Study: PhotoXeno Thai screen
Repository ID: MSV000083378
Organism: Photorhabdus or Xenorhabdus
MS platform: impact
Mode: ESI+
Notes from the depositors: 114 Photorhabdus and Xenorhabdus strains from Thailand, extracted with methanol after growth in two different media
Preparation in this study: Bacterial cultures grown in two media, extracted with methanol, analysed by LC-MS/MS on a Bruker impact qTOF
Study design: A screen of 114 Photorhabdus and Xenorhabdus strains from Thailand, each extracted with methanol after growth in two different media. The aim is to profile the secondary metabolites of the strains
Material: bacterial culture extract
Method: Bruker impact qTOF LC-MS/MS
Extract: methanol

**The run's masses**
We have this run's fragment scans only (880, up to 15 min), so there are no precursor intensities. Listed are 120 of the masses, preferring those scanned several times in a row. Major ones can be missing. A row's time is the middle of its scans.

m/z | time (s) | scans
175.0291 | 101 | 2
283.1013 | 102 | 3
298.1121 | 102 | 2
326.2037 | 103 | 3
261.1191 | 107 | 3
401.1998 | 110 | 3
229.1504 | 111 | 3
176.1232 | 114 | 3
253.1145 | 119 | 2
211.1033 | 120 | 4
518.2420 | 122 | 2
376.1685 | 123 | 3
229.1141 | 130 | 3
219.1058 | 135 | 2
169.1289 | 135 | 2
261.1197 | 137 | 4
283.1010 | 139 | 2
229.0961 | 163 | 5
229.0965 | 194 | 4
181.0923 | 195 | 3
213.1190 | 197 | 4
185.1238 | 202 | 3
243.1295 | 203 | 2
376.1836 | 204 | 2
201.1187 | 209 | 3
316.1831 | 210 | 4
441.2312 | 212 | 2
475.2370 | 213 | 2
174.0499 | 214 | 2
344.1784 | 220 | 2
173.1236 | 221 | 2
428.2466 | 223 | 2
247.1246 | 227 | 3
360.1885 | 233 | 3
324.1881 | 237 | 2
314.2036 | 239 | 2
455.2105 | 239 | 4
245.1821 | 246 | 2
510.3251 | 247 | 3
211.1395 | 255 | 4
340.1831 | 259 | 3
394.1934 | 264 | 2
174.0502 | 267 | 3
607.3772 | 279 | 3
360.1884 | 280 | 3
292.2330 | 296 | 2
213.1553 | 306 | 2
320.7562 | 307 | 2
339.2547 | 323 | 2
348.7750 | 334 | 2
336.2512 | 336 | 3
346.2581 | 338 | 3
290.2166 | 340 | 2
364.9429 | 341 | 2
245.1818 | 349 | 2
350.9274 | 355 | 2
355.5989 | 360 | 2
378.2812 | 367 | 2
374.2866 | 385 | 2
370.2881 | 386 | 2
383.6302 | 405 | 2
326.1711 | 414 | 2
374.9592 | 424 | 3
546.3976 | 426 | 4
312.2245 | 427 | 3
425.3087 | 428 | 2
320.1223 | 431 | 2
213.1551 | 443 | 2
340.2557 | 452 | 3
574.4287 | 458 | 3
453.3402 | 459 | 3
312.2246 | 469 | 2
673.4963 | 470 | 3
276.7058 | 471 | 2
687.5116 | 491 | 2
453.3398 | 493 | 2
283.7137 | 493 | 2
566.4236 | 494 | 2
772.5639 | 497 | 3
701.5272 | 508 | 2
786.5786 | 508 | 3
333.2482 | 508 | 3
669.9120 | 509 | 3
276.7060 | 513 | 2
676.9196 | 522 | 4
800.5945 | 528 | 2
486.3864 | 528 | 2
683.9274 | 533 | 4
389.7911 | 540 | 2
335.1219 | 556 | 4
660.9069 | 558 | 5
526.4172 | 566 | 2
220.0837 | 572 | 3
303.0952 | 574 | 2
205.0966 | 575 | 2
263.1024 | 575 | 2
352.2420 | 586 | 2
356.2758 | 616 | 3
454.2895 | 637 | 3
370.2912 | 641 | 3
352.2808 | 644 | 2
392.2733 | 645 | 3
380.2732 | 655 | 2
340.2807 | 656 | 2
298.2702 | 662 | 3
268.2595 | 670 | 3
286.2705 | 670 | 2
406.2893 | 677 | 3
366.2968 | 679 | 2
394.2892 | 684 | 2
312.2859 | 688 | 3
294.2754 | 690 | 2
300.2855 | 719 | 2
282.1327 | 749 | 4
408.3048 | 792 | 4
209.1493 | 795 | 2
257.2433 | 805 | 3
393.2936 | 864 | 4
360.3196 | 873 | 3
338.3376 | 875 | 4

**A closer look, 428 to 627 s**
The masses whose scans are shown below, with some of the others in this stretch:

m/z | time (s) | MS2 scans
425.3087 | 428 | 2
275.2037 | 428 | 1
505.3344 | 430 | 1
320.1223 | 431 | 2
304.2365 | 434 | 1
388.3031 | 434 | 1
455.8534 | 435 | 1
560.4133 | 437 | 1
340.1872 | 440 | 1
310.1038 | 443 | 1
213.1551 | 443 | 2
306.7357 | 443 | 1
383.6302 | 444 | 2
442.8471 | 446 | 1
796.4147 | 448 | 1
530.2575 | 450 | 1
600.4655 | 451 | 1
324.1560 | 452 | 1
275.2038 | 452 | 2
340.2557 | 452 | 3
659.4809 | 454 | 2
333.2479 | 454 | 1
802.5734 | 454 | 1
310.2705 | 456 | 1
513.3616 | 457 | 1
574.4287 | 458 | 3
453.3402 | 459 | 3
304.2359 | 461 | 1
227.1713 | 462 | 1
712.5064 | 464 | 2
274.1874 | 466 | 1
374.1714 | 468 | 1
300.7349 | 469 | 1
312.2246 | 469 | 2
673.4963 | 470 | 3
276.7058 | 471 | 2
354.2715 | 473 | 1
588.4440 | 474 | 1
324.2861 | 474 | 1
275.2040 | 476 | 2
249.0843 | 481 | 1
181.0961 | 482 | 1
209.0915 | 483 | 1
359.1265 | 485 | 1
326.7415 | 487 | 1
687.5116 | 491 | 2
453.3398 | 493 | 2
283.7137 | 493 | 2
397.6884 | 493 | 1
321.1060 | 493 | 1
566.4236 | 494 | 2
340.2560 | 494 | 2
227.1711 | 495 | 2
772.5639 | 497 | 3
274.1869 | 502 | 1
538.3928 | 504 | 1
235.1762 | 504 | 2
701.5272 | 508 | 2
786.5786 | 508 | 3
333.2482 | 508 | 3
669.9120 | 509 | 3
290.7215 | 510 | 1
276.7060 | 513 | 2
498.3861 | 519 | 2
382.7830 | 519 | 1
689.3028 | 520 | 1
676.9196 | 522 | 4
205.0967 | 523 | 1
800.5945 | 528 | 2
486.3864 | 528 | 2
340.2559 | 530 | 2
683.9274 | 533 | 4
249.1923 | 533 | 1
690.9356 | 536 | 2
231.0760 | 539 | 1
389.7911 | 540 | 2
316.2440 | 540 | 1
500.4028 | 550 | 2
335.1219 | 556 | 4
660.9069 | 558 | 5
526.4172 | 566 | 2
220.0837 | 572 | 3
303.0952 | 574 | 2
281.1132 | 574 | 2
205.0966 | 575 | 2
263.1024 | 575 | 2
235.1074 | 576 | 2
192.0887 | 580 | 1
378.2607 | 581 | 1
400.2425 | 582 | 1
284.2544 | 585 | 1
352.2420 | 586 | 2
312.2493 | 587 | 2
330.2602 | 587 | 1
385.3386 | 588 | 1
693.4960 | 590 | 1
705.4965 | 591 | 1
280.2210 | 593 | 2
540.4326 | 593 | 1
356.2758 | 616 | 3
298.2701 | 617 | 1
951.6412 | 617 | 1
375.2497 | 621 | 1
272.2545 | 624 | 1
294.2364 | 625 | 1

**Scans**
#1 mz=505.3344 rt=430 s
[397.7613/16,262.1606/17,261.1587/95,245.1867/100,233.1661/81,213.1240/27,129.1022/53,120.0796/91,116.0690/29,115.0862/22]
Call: Likely formula C27H44N4O5 ([M+H]+, ion C27H45N4O5+). A better scan would help confirm this. Confidence 0.93.
Assigned peaks: 261.1587 = C15H21N2O2+ | 233.1661 = C14H21N2O+ | 120.0796 = C8H10N+ | 116.0690 = C5H10NO2+ | 115.0862 = C5H11N2O+

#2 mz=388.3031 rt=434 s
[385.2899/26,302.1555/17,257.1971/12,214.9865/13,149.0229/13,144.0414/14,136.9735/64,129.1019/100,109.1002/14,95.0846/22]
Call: Formula: undetermined. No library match.

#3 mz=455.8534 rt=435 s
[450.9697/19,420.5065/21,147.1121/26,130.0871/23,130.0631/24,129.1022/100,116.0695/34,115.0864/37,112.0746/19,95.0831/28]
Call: Small ions: 130.0871 C6H12NO2+, 116.0695 C5H10NO2+, 115.0864 C5H11N2O+. Formula: undetermined. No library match.

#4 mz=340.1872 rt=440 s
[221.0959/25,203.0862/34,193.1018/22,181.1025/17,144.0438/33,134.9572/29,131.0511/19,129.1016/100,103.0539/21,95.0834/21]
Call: Tentative composition C21H26NO3+. A better scan would help confirm this. Much of the strong signal is not assigned to this ion.

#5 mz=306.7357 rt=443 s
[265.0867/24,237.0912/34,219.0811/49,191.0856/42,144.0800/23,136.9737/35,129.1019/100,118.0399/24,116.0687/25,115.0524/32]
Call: Formula: undetermined. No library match.

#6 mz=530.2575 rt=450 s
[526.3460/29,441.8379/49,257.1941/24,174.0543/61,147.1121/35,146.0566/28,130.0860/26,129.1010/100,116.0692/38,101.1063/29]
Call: Small ions: 116.0692 C5H10NO2+, 101.1063 C5H13N2+. Formula: undetermined. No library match.

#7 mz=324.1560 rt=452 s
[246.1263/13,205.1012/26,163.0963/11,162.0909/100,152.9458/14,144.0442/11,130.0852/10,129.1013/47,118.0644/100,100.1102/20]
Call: Small ions: 100.1102 C6H14N+. Formula: undetermined. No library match.

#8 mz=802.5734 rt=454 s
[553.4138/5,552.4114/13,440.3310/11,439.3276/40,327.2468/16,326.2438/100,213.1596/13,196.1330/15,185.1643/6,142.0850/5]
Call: Tentative composition C43H76N7O7+. Confidence 0.70. Likely class: Carboxylic acids and derivatives.
Assigned peaks: 213.1596 = C11H21N2O2+ | 196.1330 = C11H18NO2+ | 185.1643 = C10H21N2O+ | 142.0850 = C7H12NO2+

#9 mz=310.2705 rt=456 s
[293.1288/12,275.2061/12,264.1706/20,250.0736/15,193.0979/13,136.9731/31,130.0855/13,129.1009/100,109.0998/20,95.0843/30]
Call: Formula: undetermined. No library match.

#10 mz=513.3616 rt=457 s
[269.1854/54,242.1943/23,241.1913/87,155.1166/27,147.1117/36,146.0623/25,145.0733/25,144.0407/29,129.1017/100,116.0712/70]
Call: Small ions: 116.0712 C5H10NO2+. Formula: undetermined. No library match.

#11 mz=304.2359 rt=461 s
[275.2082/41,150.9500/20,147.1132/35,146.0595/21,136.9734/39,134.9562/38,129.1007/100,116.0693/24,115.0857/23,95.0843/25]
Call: Small ions: 115.0857 C5H11N2O+. Formula: undetermined. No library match.

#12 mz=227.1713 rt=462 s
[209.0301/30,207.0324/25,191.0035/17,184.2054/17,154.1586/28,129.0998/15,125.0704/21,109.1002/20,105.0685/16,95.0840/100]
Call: Small ions: 154.1586 C10H20N+. Formula: undetermined. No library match.

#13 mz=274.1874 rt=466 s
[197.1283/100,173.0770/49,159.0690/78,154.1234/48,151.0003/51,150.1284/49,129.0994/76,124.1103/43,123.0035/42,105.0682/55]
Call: Small ions: 154.1234 C9H16NO+, 150.1284 C10H16N+. Formula: undetermined. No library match.

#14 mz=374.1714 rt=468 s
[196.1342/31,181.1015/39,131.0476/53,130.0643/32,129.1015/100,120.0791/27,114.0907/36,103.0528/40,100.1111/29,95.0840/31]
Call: Tentative composition C22H25NNaO3+. Another ion of the same compound would help confirm this. Confidence 0.68.
Assigned peaks: 196.1342 = C11H18NO2+ | 181.1015 = C14H13+ | 130.0643 = C9H8N+ | 114.0907 = C6H12NO+ | 100.1111 = C6H14N+

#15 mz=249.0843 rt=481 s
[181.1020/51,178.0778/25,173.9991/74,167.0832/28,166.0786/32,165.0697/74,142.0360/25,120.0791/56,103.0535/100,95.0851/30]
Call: Formula: undetermined. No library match.

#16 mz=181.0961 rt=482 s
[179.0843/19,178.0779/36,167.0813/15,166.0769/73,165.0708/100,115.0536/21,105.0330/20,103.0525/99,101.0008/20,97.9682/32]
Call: Tentative composition C9H13N2O2+. This spectrum alone may not be enough to confirm it. Much of the strong signal is not assigned to this ion.

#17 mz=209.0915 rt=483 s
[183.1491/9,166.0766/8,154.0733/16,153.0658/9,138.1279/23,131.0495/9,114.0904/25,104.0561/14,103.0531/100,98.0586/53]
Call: Candidate ion formulas, none certain: C10H13N2O3+ 0.40. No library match.

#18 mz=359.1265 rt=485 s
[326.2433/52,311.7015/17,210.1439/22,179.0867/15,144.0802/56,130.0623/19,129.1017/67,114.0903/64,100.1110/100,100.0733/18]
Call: Small ions: 100.1110 C6H14N+. Formula: undetermined. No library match.

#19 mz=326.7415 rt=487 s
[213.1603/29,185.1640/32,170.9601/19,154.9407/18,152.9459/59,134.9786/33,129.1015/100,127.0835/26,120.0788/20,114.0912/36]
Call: Formula: undetermined. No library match.

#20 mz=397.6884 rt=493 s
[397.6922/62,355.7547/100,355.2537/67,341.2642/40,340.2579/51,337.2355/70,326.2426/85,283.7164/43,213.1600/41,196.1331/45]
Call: Formula: undetermined. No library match.

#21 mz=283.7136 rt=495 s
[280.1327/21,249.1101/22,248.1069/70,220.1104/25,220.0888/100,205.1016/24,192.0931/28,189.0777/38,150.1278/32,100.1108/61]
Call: Formula: undetermined. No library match.

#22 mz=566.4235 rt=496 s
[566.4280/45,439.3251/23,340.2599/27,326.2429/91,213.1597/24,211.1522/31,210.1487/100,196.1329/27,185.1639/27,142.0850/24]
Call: Tentative composition C30H56N5O5+. Confidence 0.61.
Assigned peaks: 566.4280 = C30H56N5O5+ (precursor) | 340.2599 = C18H34N3O3+ | 326.2429 = C17H32N3O3+ | 213.1597 = C11H21N2O2+ | 210.1487 = C12H20NO2+ | 196.1329 = C11H18NO2+ | 185.1639 = C10H21N2O+ | 142.0850 = C7H12NO2+

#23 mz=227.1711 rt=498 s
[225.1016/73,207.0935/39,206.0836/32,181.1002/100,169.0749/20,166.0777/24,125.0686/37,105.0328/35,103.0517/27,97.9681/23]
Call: Formula: undetermined. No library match.

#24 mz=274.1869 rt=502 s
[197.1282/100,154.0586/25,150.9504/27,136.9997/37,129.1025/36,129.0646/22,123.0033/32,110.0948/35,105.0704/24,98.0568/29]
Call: Formula: undetermined. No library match.

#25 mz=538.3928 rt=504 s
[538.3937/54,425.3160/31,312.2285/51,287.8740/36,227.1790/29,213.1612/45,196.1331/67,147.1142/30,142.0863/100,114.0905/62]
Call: Formula: undetermined. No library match.

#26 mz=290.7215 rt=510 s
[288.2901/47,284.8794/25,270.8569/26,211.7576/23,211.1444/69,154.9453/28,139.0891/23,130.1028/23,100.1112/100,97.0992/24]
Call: Formula: undetermined. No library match.

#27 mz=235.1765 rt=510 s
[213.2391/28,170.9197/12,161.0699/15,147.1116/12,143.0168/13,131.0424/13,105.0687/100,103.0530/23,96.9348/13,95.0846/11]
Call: Formula: undetermined. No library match.

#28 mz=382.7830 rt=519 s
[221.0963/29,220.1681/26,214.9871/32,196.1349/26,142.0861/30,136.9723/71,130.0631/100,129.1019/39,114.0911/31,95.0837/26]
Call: Formula: undetermined. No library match.

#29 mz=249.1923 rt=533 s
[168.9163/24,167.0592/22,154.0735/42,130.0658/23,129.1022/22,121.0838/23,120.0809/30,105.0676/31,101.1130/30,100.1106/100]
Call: Small ions: 100.1106 C6H14N+. Formula: undetermined. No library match.

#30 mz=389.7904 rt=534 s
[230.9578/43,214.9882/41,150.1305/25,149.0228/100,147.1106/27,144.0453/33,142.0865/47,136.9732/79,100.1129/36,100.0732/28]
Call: Small ions: 147.1106 C6H15N2O2+, 100.1129 C6H14N+. Formula: undetermined. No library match.

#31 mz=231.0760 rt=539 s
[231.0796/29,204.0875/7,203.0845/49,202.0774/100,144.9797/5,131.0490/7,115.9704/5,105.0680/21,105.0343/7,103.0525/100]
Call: Candidate ion formulas, none certain: C9H15N2O3S+ 0.14. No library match.

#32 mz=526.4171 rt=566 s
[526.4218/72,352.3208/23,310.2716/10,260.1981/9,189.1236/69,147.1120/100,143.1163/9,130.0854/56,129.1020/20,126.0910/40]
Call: Likely formula C29H55N3O5 ([M+H]+, ion C29H56N3O5+). Confidence 0.71.
Assigned peaks: 526.4218 = C29H56N3O5+ (precursor) | 352.3208 = C22H42NO2+ | 310.2716 = C19H36NO2+ | 189.1236 = C8H17N2O3+ | 147.1120 = C6H15N2O2+ | 143.1163 = C7H15N2O+ | 130.0854 = C6H12NO2+ | 126.0910 = C7H12NO+

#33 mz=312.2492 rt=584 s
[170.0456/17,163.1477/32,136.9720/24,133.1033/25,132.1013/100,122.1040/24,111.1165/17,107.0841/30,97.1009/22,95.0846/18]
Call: Tentative composition C18H34NO3+. Confidence 0.59.
Assigned peaks: 163.1477 = C12H19+ | 132.1013 = C6H14NO2+ | 111.1165 = C8H15+ | 107.0841 = C8H11+ | 97.1009 = C7H13+ | 95.0846 = C7H11+

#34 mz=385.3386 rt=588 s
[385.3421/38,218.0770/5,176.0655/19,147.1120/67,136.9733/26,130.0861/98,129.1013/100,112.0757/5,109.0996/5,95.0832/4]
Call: Tentatively Lys-C16:0, CCCCCCCCCCCCCCCC(=O)NC(CCCCN)C(=O)O or a related isomer (C22H44N2O3, [M+H]+). Confidence 0.56. Likely class: Carboxylic acids and derivatives.
Assigned peaks: 385.3421 = C22H45N2O3+ (precursor) | 147.1120 = C6H15N2O2+ | 130.0861 = C6H12NO2+ | 112.0757 = C6H10NO+ | 109.0996 = C8H13+ | 95.0832 = C7H11+

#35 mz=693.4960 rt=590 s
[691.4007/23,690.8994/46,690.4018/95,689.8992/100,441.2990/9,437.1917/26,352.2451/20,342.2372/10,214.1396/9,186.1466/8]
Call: Formula: undetermined. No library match.

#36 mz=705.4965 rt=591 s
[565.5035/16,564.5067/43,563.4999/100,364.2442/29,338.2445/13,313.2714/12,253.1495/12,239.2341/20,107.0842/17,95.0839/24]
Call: Tentative composition C38H70N2NaO8+. Another ion of the same compound would help confirm this. Confidence 0.73.
Assigned peaks: 564.5067 = C37H67NNaO+ | 313.2714 = C19H37O3+ | 253.1495 = C11H22N2NaO3+ | 239.2341 = C16H31O+

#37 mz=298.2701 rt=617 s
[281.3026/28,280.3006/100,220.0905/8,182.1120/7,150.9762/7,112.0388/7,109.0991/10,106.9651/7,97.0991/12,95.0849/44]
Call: Tentative composition C18H36NO2+. A better scan would help confirm this. Much of the strong signal is not assigned to this ion.

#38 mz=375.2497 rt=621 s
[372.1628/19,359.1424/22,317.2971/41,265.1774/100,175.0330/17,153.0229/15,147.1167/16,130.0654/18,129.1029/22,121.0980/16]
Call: Formula: undetermined. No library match.

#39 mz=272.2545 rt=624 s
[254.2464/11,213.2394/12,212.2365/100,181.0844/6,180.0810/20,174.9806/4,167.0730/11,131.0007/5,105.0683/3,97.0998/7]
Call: Tentative composition C16H34NO2+. Another ion of the same compound would help confirm this. Confidence 0.74.
Assigned peaks: 254.2464 = C16H32NO+ loss of H2O | 212.2365 = C14H30N+ loss of C2H4O2 | 97.0998 = C7H13+

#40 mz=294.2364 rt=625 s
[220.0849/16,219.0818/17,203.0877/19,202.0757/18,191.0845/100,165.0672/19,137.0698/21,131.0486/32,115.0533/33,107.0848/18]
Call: Tentative composition C16H33NNaO2+. Another ion of the same compound would help confirm this. Much of the strong signal is not assigned to this ion.

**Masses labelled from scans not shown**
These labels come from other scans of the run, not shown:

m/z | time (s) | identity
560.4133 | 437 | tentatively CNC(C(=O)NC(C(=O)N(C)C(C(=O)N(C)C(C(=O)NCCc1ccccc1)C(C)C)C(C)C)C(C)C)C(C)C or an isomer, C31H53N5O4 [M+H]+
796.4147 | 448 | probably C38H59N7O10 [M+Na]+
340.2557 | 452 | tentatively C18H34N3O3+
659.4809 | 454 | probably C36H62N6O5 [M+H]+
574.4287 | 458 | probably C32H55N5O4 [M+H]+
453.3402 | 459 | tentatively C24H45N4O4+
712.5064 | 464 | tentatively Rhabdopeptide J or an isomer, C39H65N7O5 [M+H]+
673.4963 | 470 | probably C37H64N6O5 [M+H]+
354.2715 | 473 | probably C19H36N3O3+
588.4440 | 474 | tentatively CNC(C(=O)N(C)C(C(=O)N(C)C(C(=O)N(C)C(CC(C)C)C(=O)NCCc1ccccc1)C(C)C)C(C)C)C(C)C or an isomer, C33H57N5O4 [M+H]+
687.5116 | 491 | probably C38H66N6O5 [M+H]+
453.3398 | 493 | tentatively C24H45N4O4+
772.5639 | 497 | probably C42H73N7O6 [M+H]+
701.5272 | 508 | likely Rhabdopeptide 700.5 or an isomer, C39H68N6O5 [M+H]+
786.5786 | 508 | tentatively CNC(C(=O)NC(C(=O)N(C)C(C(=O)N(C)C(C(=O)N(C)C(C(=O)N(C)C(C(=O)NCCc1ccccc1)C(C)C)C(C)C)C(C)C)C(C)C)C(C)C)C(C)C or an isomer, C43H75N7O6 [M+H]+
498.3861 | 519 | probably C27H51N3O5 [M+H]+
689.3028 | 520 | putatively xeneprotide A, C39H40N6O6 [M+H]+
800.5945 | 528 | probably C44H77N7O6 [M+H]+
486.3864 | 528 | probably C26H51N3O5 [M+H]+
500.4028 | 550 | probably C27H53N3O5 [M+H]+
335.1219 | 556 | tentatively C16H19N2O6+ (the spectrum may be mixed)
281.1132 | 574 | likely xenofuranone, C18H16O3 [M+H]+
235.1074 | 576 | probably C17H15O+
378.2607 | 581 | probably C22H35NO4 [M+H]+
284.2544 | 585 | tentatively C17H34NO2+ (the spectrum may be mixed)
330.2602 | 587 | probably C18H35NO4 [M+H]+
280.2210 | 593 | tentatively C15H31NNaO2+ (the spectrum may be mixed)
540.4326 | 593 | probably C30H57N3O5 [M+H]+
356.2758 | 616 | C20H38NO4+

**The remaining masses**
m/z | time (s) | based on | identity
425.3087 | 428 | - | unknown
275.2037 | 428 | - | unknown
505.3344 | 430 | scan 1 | probably C27H44N4O5 [M+H]+
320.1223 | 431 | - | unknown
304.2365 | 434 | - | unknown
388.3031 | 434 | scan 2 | unknown
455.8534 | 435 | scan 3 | unknown
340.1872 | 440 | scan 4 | tentatively C21H26NO3+ (the spectrum may be mixed)
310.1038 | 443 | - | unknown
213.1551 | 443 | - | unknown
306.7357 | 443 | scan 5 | unknown
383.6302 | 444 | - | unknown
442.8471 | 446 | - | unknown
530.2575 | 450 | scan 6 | unknown
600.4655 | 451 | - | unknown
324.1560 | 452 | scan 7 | unknown
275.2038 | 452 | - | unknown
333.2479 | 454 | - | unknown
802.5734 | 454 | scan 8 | tentatively C43H76N7O7+
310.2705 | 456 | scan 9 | unknown
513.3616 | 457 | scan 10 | unknown
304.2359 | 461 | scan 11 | unknown
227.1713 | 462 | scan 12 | unknown
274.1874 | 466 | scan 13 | unknown
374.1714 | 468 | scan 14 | tentatively C22H25NNaO3+
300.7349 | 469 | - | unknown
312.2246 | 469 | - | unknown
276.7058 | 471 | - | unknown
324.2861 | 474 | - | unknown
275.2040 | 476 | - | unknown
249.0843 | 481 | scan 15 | unknown
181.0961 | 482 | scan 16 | tentatively C9H13N2O2+ (the spectrum may be mixed)
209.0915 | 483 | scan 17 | unknown
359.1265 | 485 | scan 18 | unknown
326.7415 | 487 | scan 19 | unknown
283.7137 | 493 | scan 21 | unknown
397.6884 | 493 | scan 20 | unknown
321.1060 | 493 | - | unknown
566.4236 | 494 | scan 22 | tentatively C30H56N5O5+
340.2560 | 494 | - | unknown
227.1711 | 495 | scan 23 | unknown
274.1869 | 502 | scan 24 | unknown
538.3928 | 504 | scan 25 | unknown
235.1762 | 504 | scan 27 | unknown
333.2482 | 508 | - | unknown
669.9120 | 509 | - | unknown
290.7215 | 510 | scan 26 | unknown
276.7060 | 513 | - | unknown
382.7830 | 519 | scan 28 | unknown
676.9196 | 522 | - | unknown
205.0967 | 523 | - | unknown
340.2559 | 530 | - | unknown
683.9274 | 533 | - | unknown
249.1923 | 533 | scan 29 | unknown
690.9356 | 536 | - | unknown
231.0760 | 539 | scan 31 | unknown
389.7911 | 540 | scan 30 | unknown
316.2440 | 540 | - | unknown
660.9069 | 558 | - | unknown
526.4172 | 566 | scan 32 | probably C29H55N3O5 [M+H]+
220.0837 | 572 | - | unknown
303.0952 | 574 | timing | probably [M+Na]+ of the molecule that gives 281.1132 (likely xenofuranone)
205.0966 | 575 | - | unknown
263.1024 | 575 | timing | probably [M+H-H2O]+ of the molecule that gives 281.1132 (likely xenofuranone)
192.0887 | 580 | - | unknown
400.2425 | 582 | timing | probably [M+Na]+ of the molecule that gives 378.2607 (C22H35NO4)
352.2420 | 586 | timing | probably [M+Na]+ of the molecule that gives 330.2602 (C18H35NO4)
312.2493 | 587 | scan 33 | tentatively C18H34NO3+
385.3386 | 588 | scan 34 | tentatively Lys-C16:0 or an isomer, C22H44N2O3 [M+H]+
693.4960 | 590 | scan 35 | unknown
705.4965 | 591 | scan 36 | tentatively C38H70N2NaO8+
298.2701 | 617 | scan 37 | tentatively C18H36NO2+ (the spectrum may be mixed)
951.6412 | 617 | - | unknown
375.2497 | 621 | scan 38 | unknown
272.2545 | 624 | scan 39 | tentatively C16H34NO2+
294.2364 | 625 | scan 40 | tentatively C16H33NNaO2+ (the spectrum may be mixed)

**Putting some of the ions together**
- At 574 s, 3 masses probably come from one molecule, likely xenofuranone (C18H16O3): 281.1132 [M+H]+, 303.0952 [M+Na]+ and 263.1024 [M+H-H2O]+.
- At 581 s, 2 masses probably come from one molecule, C22H35NO4: 378.2607 [M+H]+ and 400.2425 [M+Na]+.
- At 587 s, 2 masses probably come from one molecule, C18H35NO4: 330.2602 [M+H]+ and 352.2420 [M+Na]+.